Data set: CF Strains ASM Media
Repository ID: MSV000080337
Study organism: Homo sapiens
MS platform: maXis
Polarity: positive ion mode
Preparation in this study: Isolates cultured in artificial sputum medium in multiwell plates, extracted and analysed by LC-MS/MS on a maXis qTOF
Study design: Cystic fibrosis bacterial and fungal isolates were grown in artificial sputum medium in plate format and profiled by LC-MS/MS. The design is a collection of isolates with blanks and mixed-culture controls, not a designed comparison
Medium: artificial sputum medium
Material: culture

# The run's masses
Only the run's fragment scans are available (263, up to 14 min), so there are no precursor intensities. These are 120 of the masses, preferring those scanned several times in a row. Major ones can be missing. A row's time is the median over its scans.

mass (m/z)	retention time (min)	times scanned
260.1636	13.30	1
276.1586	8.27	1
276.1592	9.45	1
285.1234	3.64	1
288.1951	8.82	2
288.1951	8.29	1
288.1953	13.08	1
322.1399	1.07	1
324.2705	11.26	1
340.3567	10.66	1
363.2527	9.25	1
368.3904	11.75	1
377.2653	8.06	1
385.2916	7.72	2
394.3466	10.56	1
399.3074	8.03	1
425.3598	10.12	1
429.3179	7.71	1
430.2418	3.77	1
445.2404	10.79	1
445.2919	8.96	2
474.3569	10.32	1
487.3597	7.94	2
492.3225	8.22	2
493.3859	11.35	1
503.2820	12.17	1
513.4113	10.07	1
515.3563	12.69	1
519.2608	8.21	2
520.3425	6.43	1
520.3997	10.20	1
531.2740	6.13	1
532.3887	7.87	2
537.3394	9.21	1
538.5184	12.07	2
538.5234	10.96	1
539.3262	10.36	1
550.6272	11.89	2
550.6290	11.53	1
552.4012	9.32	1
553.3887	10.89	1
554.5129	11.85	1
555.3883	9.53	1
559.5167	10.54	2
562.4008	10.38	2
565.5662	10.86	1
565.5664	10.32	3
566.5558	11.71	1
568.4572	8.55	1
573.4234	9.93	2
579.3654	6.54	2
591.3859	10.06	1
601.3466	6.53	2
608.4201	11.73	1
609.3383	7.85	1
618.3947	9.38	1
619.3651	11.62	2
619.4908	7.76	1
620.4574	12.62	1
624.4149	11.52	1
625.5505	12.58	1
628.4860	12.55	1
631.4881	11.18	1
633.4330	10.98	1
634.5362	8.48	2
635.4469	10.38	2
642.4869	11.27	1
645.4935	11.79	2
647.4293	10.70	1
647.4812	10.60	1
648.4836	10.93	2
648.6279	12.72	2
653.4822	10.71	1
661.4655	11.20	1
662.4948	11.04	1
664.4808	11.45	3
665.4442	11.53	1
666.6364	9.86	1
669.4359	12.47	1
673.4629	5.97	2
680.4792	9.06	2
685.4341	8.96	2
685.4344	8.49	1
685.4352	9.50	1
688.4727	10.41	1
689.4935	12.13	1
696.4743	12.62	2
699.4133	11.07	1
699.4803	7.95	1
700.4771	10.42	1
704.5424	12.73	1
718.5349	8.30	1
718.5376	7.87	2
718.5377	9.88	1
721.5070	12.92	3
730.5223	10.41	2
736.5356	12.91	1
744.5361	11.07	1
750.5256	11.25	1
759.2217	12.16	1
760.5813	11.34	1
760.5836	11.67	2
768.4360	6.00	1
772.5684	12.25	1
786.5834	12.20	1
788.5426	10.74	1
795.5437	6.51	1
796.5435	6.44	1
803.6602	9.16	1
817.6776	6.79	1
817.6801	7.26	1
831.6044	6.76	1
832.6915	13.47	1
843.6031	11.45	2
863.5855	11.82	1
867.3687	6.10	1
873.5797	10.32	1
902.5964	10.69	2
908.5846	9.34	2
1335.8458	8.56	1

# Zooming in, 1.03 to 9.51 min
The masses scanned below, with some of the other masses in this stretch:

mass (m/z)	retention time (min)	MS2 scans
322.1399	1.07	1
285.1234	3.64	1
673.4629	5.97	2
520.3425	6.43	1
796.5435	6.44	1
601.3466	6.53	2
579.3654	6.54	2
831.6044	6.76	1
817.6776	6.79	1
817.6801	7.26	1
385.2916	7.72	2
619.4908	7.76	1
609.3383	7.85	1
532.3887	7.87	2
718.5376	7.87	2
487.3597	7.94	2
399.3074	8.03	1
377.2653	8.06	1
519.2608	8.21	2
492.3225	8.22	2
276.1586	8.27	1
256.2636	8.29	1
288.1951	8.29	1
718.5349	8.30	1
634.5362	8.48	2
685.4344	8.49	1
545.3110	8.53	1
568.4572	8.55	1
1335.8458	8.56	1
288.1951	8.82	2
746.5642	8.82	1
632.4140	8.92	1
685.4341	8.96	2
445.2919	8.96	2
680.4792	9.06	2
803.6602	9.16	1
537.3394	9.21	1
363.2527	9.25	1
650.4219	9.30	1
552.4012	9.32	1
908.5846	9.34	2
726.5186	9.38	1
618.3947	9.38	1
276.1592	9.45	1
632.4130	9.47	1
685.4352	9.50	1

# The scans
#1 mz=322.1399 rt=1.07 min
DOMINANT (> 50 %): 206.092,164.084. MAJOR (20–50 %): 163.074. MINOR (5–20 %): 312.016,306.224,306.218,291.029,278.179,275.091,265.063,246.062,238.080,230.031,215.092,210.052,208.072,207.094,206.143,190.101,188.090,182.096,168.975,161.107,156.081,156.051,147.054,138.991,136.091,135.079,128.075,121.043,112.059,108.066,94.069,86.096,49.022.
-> C15H20N3O5+; most likely C15H19N3O5 as [M+H]+. No structure assigned.
Assigned peaks: 238.080: C10H12N3O4+ loss of C5H8O; 215.092: C10H15O5+; 208.072: C9H10N3O3+; 206.092: C10H12N3O2+; 182.096: C13H12N+; 161.107: C10H13N2+; 156.081: C11H10N+; 108.066: C3H10NO3+; 86.096: C5H12N+

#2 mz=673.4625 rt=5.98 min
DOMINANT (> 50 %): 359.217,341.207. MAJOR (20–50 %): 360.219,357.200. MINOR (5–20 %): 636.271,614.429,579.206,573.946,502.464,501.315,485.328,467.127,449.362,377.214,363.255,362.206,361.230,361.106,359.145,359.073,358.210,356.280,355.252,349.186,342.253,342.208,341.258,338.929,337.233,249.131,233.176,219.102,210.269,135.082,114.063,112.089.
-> Fragments with one fitting formula: 135.082 C9H11O+. Formula: undetermined. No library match.

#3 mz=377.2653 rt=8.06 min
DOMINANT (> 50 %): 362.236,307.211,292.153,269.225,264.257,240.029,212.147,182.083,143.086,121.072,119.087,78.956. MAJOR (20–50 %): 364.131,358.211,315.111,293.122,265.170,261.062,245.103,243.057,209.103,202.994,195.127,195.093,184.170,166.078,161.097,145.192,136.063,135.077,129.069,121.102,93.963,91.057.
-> Ion formula probably C23H37O4+. A better scan would help confirm this. Some main peaks are unassigned, so the spectrum may be mixed.

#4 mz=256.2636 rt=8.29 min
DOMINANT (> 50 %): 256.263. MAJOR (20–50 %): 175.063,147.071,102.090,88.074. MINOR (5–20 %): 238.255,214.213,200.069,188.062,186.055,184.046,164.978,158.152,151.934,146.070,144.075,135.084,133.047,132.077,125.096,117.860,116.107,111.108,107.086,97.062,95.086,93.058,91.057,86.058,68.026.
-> C16H34NO+; most likely C16H33NO as [M+H]+. No structure assigned. Some main peaks are unassigned, so the spectrum may be mixed.

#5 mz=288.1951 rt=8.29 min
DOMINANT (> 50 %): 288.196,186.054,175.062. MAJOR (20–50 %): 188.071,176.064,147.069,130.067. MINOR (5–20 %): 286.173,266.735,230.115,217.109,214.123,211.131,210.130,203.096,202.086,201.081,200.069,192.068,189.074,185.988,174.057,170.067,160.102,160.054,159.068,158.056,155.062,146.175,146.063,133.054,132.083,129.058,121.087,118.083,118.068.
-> The ion is C18H26NO2+. Some main peaks are unassigned, so the spectrum may be mixed.

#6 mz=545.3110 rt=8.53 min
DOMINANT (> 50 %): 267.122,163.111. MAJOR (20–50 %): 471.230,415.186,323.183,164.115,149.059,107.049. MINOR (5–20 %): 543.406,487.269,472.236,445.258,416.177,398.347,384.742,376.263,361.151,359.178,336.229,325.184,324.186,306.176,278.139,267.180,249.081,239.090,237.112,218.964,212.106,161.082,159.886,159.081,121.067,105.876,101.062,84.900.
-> Ion formula probably C31H45O8+.
Candidates for C31H44O8 [M+H]+, with the chance of each: 20% CC(C)(C)c1cc(CCC(=O)OCC(CO)(CO)COC(=O)CCc2ccc(O)c(C(C)(C)C)c2)ccc1O; 80% not listed
Assigned peaks: 487.269: C28H39O7+ loss of C3H6O; 445.258: C26H37O6+; 325.184: C14H29O8+; 323.183: C18H27O5+; 267.180: C12H27O6+; 267.122: C14H19O5+; 239.090: C12H15O5+; 237.112: C13H17O4+; 163.111: C11H15O+; 159.081: C11H11O+; 149.059: C9H9O2+; 107.049: C7H7O+

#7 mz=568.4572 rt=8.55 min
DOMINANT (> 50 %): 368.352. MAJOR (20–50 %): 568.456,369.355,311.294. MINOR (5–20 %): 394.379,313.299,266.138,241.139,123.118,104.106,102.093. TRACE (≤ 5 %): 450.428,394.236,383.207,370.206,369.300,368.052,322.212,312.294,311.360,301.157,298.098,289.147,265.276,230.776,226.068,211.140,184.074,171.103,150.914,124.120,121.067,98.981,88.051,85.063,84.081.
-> C33H62NO6+; most likely C33H61NO6 as [M+H]+. No structure assigned.
Candidates for C33H61NO6 [M+H]+, with the chance of each: 22% CCCCCCCCCCCCCCCCCC(=O)OCCN1C(C)(C)CC(OC(=O)CCC(=O)O)CC1(C)C (in silico); 78% not listed
Assigned peaks: 568.456: precursor; 368.352: C23H46NO2+; 311.294: C20H39O2+; 266.138: C14H20NO4+; 171.103: C9H15O3+; 123.118: C9H15+; 104.106: C5H14NO+; 102.093: C5H12NO+

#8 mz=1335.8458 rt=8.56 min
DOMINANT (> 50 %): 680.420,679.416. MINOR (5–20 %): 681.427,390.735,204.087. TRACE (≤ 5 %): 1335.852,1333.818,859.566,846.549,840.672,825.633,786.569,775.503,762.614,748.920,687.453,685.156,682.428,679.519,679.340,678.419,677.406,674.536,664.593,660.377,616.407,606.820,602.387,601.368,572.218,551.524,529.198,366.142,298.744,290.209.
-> Ion formula probably C78H120NaO16+. This ion alone may not settle the call. Some main peaks are unassigned, so the spectrum may be mixed.

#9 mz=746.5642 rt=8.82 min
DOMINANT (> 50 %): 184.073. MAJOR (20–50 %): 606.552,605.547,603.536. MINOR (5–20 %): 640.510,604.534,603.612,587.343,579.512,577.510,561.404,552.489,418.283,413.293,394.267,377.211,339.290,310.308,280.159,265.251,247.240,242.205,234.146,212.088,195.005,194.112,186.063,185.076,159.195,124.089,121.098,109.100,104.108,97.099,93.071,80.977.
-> Ion formula probably C41H81NO8P+. Class: Glycerophospholipids.
Assigned peaks: 605.547: C39H73O4+; 603.536: C39H71O4+; 339.290: C21H39O3+; 310.308: C20H40NO+; 265.251: C18H33O+; 195.005: C5H8O6P+; 184.073: C5H15NO4P+; 104.108: C5H14NO+

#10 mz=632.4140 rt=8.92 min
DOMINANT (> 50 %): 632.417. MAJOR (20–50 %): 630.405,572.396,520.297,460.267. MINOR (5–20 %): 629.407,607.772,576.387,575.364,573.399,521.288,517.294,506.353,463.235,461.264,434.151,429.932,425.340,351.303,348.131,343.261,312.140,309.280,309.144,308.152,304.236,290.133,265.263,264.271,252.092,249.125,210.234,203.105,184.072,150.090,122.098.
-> Mass differences fit C2H4O2 to 572.396. Fragments with one fitting formula: 122.098 C8H12N+. Formula: undetermined. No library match.

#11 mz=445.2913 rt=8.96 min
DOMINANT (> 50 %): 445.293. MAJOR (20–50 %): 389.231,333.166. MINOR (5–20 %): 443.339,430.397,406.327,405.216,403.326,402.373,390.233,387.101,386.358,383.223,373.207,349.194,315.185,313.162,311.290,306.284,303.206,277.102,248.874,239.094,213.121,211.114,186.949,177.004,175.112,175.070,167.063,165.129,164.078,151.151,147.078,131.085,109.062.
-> Ion formula probably C25H42NaO5+. This ion alone may not settle the call.

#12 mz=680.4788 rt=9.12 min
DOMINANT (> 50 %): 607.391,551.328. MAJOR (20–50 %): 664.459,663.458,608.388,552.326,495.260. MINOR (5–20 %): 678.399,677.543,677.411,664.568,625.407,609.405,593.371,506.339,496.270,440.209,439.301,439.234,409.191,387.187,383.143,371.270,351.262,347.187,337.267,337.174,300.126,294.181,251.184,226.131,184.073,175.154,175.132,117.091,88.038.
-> Ion formula probably C42H67NO4P+.
Assigned peaks: 663.458: C42H64O4P+ loss of NH3; 609.405: C38H58O4P+ loss of C4H9N; 608.388: C37H55NO4P+ loss of C5H12; 607.391: C38H56O4P+ loss of C4H11N; 593.371: C37H54O4P+ loss of C5H13N; 552.326: C33H47NO4P+; 551.328: C34H48O4P+; 506.339: C29H49NO4P+; 409.191: C25H30O3P+; 383.143: C22H24O4P+; 371.270: C21H40O3P+; 294.181: C13H29NO4P+; 184.073: C5H15NO4P+

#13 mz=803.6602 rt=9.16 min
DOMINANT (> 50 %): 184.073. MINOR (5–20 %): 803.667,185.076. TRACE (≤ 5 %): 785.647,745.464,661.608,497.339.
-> Ion formula probably C45H92N2O7P+.
Assigned peaks: 803.667: precursor; 184.073: C5H15NO4P+

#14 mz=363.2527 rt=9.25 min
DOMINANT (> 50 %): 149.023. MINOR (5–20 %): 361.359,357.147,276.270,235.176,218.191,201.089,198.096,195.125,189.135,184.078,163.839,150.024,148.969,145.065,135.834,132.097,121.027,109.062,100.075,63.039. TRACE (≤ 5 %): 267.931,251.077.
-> [M+H]+ of C22H34O4; a weak lead is Diheptyl phthalate, CCCCCCCOC(=O)c1ccccc1C(=O)OCCCCCCC or something close to it.
Candidates for C22H34O4 [M+H]+, with the chance of each: 30% Diheptyl phthalate, CCCCCCCOC(=O)c1ccccc1C(=O)OCCCCCCC; 5% Diisoheptyl phthalate, CC(C)CCCCOC(=O)c1ccccc1C(=O)OCCCCC(C)C; 65% not listed
Assigned peaks: 149.023: C8H5O3+; 145.065: C10H9O+

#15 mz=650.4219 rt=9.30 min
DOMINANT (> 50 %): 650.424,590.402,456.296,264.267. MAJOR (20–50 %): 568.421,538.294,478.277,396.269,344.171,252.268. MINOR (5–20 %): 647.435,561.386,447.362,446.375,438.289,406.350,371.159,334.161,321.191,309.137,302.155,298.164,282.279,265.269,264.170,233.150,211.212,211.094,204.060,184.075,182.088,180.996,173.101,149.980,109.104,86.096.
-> Mass differences fit C2H4O2 to 590.402. Fragments with one fitting formula: 86.096 C5H12N+. Formula: undetermined. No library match.

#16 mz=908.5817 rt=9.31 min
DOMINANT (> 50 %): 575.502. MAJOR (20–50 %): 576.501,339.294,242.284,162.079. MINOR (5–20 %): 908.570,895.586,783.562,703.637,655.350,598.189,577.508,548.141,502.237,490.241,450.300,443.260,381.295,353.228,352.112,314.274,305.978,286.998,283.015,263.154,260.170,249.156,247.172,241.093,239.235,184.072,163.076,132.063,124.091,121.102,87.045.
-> Fragments with one fitting formula: 121.102 C9H13+, 87.045 C4H7O2+. Formula: undetermined. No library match.

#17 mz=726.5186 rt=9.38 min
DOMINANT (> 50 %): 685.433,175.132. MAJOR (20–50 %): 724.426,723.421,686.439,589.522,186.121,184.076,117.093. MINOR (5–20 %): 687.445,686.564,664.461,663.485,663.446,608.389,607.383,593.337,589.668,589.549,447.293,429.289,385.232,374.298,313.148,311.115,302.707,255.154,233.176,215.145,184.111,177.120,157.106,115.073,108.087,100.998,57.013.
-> Ion formula probably C39H78KNO6P+. This ion alone may not settle the call. Some main peaks are unassigned, so the spectrum may be mixed.

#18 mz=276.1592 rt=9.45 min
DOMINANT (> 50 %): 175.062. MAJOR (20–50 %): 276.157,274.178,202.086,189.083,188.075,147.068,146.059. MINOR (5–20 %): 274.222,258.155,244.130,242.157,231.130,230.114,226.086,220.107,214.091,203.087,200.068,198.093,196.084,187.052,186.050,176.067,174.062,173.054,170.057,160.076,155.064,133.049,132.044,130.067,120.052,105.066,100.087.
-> C16H22NO3+; most likely C16H21NO3 as [M+H]+. No structure assigned. Some main peaks are unassigned, so the spectrum may be mixed.

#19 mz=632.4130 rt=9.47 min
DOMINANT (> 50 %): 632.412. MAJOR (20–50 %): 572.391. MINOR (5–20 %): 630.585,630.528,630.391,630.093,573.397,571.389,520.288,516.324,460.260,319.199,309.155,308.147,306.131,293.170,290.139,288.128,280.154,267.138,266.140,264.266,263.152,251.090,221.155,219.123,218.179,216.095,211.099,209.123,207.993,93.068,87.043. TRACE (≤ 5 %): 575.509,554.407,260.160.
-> Mass differences fit C2H4O2 to 572.391. Fragments with one fitting formula: 87.043 C4H7O2+. Formula: undetermined. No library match.

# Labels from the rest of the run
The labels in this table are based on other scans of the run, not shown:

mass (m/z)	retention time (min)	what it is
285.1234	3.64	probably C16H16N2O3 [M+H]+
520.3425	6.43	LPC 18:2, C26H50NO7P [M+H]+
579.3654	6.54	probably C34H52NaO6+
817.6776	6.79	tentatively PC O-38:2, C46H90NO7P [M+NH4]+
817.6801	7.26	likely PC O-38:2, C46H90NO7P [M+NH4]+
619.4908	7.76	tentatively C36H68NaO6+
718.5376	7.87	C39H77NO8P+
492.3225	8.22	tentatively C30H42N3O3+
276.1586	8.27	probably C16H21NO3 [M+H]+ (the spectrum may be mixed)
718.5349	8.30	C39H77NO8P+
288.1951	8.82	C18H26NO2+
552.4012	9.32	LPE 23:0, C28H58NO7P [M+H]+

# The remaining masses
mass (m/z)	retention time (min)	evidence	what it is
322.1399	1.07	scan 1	probably C15H19N3O5 [M+H]+
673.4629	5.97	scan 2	unlabelled
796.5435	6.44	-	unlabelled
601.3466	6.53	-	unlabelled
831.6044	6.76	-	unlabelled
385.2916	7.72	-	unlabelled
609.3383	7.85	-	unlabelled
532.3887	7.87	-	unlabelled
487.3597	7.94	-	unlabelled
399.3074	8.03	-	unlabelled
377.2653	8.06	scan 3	tentatively C23H37O4+ (the spectrum may be mixed)
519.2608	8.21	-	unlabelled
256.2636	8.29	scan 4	probably C16H33NO [M+H]+ (the spectrum may be mixed)
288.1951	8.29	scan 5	probably C18H26NO2+ (the spectrum may be mixed)
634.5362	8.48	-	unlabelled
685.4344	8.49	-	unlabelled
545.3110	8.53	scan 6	tentatively C31H45O8+
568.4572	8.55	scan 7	probably C33H61NO6 [M+H]+
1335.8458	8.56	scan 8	tentatively C78H120NaO16+ (the spectrum may be mixed)
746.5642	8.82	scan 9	tentatively C41H81NO8P+
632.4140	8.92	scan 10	unlabelled
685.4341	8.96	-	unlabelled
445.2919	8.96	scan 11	tentatively C25H42NaO5+
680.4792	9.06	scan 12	tentatively C42H67NO4P+
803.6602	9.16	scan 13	tentatively C45H92N2O7P+
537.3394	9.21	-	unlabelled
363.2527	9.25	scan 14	tentatively Diheptyl phthalate or an isomer, C22H34O4 [M+H]+, usually a lab contaminant
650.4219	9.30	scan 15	unlabelled
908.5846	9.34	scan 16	unlabelled
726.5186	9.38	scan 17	tentatively C39H78KNO6P+ (the spectrum may be mixed)
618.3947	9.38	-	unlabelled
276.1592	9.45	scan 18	probably C16H21NO3 [M+H]+ (the spectrum may be mixed)
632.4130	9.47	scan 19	unlabelled
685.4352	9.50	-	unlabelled